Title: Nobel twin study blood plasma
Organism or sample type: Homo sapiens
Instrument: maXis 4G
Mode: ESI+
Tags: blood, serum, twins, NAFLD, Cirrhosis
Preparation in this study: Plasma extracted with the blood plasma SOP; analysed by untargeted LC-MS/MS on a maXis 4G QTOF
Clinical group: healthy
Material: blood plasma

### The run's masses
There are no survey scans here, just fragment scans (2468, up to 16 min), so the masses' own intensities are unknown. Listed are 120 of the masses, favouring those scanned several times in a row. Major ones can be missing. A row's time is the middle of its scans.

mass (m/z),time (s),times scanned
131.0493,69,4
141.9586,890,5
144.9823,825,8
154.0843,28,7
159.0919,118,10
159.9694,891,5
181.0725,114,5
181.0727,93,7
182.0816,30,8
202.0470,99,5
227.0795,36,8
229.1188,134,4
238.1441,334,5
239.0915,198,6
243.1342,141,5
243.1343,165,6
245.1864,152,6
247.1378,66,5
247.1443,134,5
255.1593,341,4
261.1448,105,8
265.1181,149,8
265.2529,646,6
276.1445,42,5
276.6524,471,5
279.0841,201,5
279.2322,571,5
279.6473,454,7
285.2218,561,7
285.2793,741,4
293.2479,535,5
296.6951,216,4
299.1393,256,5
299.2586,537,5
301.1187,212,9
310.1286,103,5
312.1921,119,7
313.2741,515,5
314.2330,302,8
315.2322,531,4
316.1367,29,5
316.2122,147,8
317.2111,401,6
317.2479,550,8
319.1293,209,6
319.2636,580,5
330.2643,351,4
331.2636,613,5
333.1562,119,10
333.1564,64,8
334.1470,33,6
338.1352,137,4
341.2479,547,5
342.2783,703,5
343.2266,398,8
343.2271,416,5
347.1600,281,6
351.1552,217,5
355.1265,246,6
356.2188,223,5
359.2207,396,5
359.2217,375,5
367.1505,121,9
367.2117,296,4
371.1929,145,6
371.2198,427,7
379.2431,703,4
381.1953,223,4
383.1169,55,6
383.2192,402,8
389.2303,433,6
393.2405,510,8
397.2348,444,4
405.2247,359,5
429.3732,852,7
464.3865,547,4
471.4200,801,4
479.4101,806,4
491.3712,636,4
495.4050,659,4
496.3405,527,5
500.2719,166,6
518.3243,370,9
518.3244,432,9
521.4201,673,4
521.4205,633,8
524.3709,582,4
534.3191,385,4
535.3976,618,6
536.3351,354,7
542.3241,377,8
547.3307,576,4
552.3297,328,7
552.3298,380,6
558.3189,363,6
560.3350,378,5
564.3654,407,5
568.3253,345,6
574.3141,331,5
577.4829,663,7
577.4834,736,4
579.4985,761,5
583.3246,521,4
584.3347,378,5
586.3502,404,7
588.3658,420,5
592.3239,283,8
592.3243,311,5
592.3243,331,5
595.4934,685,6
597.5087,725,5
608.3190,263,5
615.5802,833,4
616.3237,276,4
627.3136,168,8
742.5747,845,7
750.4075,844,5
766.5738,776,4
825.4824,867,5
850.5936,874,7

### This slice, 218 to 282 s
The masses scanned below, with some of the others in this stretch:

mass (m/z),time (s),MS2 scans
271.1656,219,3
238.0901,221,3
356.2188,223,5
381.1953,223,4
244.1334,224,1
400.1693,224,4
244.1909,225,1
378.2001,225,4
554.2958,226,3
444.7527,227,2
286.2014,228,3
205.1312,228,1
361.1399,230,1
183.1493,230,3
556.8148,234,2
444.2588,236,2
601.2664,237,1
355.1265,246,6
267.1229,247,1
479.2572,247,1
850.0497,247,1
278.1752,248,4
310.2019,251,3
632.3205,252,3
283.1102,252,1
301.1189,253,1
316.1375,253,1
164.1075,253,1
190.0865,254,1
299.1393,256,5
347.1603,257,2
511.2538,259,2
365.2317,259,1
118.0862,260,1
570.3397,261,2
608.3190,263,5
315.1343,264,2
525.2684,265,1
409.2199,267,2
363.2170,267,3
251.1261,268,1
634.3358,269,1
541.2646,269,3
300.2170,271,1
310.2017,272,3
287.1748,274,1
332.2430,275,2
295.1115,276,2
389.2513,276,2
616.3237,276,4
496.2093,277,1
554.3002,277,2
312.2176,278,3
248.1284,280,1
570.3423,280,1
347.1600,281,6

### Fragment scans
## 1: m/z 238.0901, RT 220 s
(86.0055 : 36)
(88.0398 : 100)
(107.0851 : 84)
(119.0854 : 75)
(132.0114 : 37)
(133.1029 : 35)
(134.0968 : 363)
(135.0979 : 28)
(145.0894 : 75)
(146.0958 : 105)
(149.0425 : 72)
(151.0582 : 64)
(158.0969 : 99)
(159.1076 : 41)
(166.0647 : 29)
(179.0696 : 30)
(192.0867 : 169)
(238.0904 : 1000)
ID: Best ion formula, uncertain: C12H16NO2S+. Class: Carboxylic acids and derivatives.
Peak formulas, by exact mass:
238.0904 = C12H16NO2S+ precursor
166.0647 = C12H8N+
158.0969 = C11H12N+
151.0582 = C9H11S+
149.0425 = C9H9S+
146.0958 = C10H12N+
145.0894 = C10H11N+•
134.0968 = C9H12N+
132.0114 = C4H6NO2S+
119.0854 = C9H11+
107.0851 = C8H11+
88.0398 = C3H6NO2+
86.0055 = C3H4NS+

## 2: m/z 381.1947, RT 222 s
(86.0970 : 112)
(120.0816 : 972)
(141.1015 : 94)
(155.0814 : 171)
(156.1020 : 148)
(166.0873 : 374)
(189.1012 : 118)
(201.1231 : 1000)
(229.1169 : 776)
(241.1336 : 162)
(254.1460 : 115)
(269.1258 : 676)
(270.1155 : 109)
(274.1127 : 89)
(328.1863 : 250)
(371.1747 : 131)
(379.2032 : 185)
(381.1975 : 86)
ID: By mass alone: 156.1020 C8H14NO2+, 155.0814 C7H11N2O2+, 86.0970 C5H12N+. Formula: undetermined. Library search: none.

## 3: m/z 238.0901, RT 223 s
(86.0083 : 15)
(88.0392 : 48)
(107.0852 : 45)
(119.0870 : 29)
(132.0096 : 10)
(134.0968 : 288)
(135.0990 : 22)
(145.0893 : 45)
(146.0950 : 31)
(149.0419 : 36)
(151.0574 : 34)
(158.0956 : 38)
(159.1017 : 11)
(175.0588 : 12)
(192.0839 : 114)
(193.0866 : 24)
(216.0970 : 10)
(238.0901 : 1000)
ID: Tentatively 2-(3,4-dimethylphenyl)-1,3-thiazolidine-4-carboxylic acid, Cc1ccc(C2NC(C(=O)O)CS2)cc1C or a related isomer (C12H15NO2S, [M+H]+). Class: Carboxylic acids and derivatives.
Peak formulas, by exact mass:
238.0901 = C12H16NO2S+ precursor
192.0839 = C11H14NS+
158.0956 = C11H12N+
151.0574 = C9H11S+
149.0419 = C9H9S+
145.0893 = C10H11N+•
134.0968 = C9H12N+
107.0852 = C8H11+
88.0392 = C3H6NO2+

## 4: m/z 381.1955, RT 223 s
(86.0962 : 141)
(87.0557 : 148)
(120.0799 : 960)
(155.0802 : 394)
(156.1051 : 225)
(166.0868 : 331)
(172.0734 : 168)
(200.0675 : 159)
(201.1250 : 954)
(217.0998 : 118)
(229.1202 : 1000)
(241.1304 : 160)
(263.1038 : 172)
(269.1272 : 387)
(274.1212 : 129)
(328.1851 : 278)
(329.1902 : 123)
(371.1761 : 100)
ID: By mass alone: 166.0868 C9H12NO2+, 87.0557 C3H7N2O+, 86.0962 C5H12N+. Formula: undetermined. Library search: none.

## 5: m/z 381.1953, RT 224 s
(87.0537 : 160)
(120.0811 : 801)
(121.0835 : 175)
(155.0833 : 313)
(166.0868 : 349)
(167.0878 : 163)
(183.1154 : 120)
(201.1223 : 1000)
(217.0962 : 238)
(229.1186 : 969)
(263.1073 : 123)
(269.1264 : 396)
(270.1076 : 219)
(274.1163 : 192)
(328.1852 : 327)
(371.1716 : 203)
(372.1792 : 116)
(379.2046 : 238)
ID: By mass alone: 166.0868 C9H12NO2+, 120.0811 C8H10N+. Possible markers: 120.0811 (phenylalanine immonium). Formula: undetermined. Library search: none.

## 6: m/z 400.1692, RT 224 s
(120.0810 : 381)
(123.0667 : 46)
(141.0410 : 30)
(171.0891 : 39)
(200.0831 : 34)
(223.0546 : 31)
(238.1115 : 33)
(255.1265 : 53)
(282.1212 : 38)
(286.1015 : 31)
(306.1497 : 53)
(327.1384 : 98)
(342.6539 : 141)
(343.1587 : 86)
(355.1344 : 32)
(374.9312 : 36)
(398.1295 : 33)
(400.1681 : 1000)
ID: By mass alone: 123.0667 C5H7N4+, 120.0810 C8H10N+. Possible markers: 120.0810 (phenylalanine immonium). Formula: undetermined. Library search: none.

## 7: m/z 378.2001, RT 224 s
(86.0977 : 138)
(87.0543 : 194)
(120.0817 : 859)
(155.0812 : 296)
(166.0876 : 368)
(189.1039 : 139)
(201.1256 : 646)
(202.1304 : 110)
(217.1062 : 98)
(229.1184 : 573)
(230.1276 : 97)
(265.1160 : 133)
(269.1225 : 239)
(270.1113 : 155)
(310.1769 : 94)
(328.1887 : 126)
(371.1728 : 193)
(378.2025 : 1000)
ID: Ion formula C17H29N3NaO5+; adduct and structure open. This ion alone may not settle the call.
Peak formulas, by exact mass:
378.2025 = C17H29N3NaO5+ precursor
310.1769 = C15H24N3O4+
265.1160 = C11H18N2NaO4+
230.1276 = C13H19NaO2+•
229.1184 = C10H17N2O4+
201.1256 = C12H18NaO+
155.0812 = C7H11N2O2+
120.0817 = C8H10N+

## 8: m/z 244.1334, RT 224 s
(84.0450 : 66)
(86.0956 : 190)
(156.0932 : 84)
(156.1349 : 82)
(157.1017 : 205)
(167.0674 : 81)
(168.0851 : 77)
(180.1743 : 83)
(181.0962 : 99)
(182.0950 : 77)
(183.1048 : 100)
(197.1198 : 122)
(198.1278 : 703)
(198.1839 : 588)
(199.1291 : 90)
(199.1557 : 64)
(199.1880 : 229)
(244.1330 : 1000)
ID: C15H18NO2+; most likely C15H17NO2 as [M+H]+. No structure assigned.
Peak formulas, by exact mass:
244.1330 = C15H18NO2+ precursor
198.1278 = C14H16N+
197.1198 = C14H15N+•
183.1048 = C13H13N+•
157.1017 = C12H13+
156.0932 = C12H12+•
86.0956 = C5H12N+
84.0450 = C4H6NO+

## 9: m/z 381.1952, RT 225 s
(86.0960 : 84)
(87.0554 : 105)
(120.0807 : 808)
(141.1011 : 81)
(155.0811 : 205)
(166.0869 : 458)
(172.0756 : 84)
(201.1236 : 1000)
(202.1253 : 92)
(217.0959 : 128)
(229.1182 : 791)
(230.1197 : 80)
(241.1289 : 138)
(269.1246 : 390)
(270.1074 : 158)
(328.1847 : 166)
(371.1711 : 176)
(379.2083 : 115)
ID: By mass alone: 166.0869 C9H12NO2+, 120.0807 C8H10N+, 87.0554 C3H7N2O+, 86.0960 C5H12N+. Possible markers: 120.0807 (phenylalanine immonium). Formula: undetermined. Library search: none.

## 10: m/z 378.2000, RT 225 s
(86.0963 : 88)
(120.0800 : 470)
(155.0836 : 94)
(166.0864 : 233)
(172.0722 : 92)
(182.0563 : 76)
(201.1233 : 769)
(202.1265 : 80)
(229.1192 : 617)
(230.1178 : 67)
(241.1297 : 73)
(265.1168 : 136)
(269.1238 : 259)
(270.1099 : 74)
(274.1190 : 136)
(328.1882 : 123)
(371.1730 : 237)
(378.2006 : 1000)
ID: Ion formula C17H29N3NaO5+; adduct and structure open. This ion alone may not settle the call.
Peak formulas, by exact mass:
378.2006 = C17H29N3NaO5+ precursor
265.1168 = C11H18N2NaO4+
230.1178 = C14H16NO2+
201.1233 = C9H17N2O3+
182.0563 = C7H8N3O3+
172.0722 = C6H10N3O3+
166.0864 = C9H12NO2+
120.0800 = C8H10N+
86.0963 = C5H12N+

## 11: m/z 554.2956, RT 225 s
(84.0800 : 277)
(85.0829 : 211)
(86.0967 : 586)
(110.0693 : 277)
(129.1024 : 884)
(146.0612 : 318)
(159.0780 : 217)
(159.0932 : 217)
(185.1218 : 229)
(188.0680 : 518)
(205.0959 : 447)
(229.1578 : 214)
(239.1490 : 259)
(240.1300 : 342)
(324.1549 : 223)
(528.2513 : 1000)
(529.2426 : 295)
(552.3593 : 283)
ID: By mass alone: 129.1024 C6H13N2O+, 86.0967 C5H12N+. Possible markers: 86.0967 (leucine or isoleucine immonium). Formula: undetermined. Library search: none.

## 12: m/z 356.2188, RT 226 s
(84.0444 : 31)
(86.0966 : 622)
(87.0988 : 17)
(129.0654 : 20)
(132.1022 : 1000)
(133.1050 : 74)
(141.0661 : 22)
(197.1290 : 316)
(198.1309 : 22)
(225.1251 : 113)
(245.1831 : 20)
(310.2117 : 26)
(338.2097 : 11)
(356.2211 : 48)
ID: Ion formula C17H30N3O5+; adduct and structure open.
Peak formulas, by exact mass:
356.2211 = C17H30N3O5+ precursor
197.1290 = C10H17N2O2+
132.1022 = C6H14NO2+
86.0966 = C5H12N+

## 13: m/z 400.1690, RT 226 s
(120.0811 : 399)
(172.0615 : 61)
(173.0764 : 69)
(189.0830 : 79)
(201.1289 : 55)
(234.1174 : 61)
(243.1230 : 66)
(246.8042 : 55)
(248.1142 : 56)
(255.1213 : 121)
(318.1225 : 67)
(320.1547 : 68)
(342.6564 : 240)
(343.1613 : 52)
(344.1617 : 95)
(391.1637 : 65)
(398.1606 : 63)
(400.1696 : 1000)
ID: By mass alone: 172.0615 C8H6N5+, 120.0811 C8H10N+. Possible markers: 120.0811 (phenylalanine immonium). Formula: undetermined. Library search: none.

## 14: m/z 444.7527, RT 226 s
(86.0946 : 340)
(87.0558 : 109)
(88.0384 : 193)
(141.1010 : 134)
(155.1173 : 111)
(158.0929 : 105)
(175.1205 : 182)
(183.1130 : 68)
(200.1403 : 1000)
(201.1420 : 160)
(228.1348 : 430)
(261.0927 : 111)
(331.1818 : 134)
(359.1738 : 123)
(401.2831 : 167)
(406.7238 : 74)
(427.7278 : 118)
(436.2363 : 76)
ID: By mass alone: 158.0929 C6H12N3O2+, 87.0558 C3H7N2O+. Formula: undetermined. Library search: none.

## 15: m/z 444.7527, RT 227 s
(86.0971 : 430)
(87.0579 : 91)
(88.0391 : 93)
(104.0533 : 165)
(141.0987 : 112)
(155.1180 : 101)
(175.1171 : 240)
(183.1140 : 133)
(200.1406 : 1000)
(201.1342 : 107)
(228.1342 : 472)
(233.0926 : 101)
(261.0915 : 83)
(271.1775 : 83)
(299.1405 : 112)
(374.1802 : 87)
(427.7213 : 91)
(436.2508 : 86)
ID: By mass alone: 155.1180 C8H15N2O+, 88.0391 C3H6NO2+. Formula: undetermined. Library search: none.

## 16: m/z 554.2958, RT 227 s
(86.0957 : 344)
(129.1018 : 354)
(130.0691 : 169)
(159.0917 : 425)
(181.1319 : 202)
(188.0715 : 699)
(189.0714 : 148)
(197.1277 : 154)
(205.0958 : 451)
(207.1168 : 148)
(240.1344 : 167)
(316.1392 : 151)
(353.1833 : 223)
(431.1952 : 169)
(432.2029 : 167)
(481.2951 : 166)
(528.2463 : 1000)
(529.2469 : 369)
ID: By mass alone: 159.0917 C10H11N2+. Possible markers: 159.0917 (tryptophan immonium). Formula: undetermined. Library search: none.

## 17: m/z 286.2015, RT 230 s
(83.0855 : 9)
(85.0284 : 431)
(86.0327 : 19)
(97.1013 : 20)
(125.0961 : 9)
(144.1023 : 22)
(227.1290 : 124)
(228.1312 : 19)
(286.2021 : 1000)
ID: Ion formula C15H28NO4+; adduct and structure open.
Peak formulas, by exact mass:
286.2021 = C15H28NO4+ precursor
144.1023 = C7H14NO2+
97.1013 = C7H13+
85.0284 = C4H5O2+

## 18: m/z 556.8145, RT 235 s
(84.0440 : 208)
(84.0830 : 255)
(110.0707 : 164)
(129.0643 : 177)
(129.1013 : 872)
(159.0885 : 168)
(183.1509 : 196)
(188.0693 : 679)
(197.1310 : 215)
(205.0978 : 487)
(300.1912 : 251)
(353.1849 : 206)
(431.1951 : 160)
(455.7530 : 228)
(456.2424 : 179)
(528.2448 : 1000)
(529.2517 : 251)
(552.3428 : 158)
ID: By mass alone: 84.0440 C4H6NO+. Possible markers: 84.0440 (glutamate or glutamine fragment). Formula: undetermined. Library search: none.

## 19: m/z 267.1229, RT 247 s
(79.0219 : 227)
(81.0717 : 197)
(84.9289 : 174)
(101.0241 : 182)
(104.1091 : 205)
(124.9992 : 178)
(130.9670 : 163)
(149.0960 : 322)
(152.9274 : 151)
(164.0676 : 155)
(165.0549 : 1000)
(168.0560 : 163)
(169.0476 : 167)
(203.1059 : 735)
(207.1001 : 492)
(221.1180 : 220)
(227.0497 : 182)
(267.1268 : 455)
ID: Ion formula C14H19O5+; adduct and structure open.

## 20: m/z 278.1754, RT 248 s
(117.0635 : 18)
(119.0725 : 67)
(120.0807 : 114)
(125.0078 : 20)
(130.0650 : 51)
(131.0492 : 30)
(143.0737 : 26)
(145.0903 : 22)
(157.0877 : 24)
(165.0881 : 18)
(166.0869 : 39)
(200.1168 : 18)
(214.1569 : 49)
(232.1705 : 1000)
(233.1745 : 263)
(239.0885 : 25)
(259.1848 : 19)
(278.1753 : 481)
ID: C16H24NO3+; most likely C16H23NO3 as [M+H]+. No structure assigned.
Peak formulas, by exact mass:
278.1753 = C16H24NO3+ precursor
232.1705 = C15H22NO+
130.0650 = C9H8N+
120.0807 = C8H10N+
Chance of each structure for C16H23NO3 [M+H]+:
CCCCCC(=O)CNC(Cc1ccccc1)C(=O)O (in silico) (18%)
other (82%)

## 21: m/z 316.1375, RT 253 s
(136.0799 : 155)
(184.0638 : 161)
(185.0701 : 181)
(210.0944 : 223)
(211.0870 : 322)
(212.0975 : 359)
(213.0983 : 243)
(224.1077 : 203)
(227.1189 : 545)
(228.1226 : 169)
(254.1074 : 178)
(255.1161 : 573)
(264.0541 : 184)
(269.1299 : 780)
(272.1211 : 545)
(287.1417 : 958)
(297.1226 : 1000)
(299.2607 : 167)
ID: Best ion formula, uncertain: C17H19N2O4+. What was isolated is the M+1 isotope of that ion.

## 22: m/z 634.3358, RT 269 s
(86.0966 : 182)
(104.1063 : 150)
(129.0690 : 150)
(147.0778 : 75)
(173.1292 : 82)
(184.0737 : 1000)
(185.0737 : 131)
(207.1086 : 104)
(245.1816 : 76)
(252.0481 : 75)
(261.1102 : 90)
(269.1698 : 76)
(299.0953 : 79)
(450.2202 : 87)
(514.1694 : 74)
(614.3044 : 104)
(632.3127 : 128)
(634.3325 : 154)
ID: Best ion formula, uncertain: C30H53NO11P+.
Peak formulas, by exact mass:
634.3325 = C30H53NO11P+ precursor
261.1102 = C8H22O7P+
252.0481 = C4H15NO9P+
184.0737 = C5H15NO4P+
129.0690 = C10H9+
104.1063 = C5H14NO+
86.0966 = C5H12N+

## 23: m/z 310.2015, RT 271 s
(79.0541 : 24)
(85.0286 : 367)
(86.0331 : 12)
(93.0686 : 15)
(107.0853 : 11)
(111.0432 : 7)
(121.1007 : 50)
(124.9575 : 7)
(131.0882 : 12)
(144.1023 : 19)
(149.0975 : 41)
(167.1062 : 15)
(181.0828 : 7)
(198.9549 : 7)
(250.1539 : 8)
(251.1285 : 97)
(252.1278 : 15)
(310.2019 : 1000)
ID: Lipid: CAR 10:3 (C17H27NO4, [M+H]+).
Peak formulas, by exact mass:
310.2019 = C17H28NO4+ precursor
251.1285 = C14H19O4+
167.1062 = C10H15O2+
144.1023 = C7H14NO2+
121.1007 = C9H13+
85.0286 = C4H5O2+
79.0541 = C6H7+

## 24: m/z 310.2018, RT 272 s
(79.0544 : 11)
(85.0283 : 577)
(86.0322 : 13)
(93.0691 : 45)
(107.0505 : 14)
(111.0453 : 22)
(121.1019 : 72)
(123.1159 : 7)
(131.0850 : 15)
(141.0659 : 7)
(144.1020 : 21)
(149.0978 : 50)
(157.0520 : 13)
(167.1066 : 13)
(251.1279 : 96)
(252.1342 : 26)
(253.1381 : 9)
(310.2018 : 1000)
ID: CAR 10:3, C17H27NO4, [M+H]+; acylcarnitine by its class-specific fragments.
Peak formulas, by exact mass:
310.2018 = C17H28NO4+ precursor
251.1279 = C14H19O4+
121.1019 = C9H13+
93.0691 = C7H9+
85.0283 = C4H5O2+

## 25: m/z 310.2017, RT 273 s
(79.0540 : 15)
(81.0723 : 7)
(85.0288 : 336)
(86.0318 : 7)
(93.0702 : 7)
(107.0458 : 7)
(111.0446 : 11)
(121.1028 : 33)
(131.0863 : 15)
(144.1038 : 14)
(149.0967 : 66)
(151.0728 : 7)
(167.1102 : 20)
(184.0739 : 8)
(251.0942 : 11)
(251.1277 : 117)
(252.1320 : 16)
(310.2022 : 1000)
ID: Ion formula C17H28NO4+; adduct and structure open.
Peak formulas, by exact mass:
310.2022 = C17H28NO4+ precursor
251.1277 = C14H19O4+
149.0967 = C10H13O+
131.0863 = C10H11+
85.0288 = C4H5O2+
79.0540 = C6H7+

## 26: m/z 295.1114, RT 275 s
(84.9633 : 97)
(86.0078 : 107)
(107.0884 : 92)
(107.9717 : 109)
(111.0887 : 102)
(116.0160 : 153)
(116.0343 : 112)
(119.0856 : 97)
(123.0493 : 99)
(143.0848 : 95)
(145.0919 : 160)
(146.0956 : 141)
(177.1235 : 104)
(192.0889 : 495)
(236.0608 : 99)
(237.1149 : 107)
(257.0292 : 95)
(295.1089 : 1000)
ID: By mass alone: 119.0856 C9H11+, 116.0343 C4H6NO3+. Candidate ion formulas, none certain: C14H19N2O3S+, score 0.31. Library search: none.

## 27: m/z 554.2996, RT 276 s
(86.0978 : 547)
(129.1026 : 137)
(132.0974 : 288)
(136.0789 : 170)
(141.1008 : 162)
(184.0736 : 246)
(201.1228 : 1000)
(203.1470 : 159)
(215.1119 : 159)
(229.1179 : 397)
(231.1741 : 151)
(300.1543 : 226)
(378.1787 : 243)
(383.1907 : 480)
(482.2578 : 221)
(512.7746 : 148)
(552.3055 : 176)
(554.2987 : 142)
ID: By mass alone: 129.1026 C6H13N2O+. Formula: undetermined. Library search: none.

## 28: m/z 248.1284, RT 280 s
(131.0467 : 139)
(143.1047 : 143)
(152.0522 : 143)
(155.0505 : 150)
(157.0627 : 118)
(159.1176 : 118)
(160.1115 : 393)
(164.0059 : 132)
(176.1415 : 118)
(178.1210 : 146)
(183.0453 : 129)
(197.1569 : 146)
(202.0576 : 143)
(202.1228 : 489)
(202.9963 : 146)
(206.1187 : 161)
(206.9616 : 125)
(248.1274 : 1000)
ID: C14H18NO3+; most likely C14H17NO3 as [M+H]+. No structure assigned.

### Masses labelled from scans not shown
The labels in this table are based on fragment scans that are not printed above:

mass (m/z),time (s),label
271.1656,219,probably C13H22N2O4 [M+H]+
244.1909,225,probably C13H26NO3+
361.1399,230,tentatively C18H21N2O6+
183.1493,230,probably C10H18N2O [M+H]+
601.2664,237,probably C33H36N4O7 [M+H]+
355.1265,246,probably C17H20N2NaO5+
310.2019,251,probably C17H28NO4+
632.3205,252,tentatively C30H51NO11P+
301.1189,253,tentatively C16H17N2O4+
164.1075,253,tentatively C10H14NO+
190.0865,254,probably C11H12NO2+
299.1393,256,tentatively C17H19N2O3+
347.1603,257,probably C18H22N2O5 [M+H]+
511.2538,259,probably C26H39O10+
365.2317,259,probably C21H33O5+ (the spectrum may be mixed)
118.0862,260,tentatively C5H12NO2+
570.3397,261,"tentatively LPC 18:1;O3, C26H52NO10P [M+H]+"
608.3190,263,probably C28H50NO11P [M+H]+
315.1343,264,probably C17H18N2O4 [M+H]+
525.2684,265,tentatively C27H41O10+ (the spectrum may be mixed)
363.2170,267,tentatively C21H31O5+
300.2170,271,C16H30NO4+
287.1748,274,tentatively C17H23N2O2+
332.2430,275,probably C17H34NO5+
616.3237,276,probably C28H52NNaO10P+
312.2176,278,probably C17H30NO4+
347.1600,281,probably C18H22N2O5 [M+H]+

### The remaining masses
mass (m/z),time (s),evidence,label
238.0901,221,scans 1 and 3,"tentatively 2-(3,4-dimethylphenyl)-1,3-thiazolidine-4-carboxylic acid or an isomer, C12H15NO2S [M+H]+"
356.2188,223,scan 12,C17H30N3O5+
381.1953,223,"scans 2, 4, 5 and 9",unassigned
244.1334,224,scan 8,probably C15H17NO2 [M+H]+
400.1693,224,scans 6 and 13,unassigned
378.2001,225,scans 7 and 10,probably C17H29N3NaO5+
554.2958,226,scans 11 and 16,unassigned
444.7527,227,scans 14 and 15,unassigned
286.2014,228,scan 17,C15H28NO4+
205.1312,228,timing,probably [M+Na]+ of the molecule that gives 183.1493 (C10H18N2O)
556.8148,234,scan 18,unassigned
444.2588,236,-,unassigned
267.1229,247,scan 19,probably C14H19O5+
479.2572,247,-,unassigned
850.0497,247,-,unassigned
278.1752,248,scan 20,probably C16H23NO3 [M+H]+
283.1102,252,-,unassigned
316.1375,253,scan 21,perhaps an isotope peak of C17H19N2O4+
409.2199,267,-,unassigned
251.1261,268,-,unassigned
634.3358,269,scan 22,tentatively C30H53NO11P+
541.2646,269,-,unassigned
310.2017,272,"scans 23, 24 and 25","CAR 10:3, C17H27NO4 [M+H]+"
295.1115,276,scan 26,unassigned
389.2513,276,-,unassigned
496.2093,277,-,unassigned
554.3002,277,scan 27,unassigned
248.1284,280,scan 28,probably C14H17NO3 [M+H]+
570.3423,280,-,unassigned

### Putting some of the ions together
- At 230 s, 2 masses probably come from one molecule, C10H18N2O: 183.1493 [M+H]+ and 205.1312 [M+Na]+.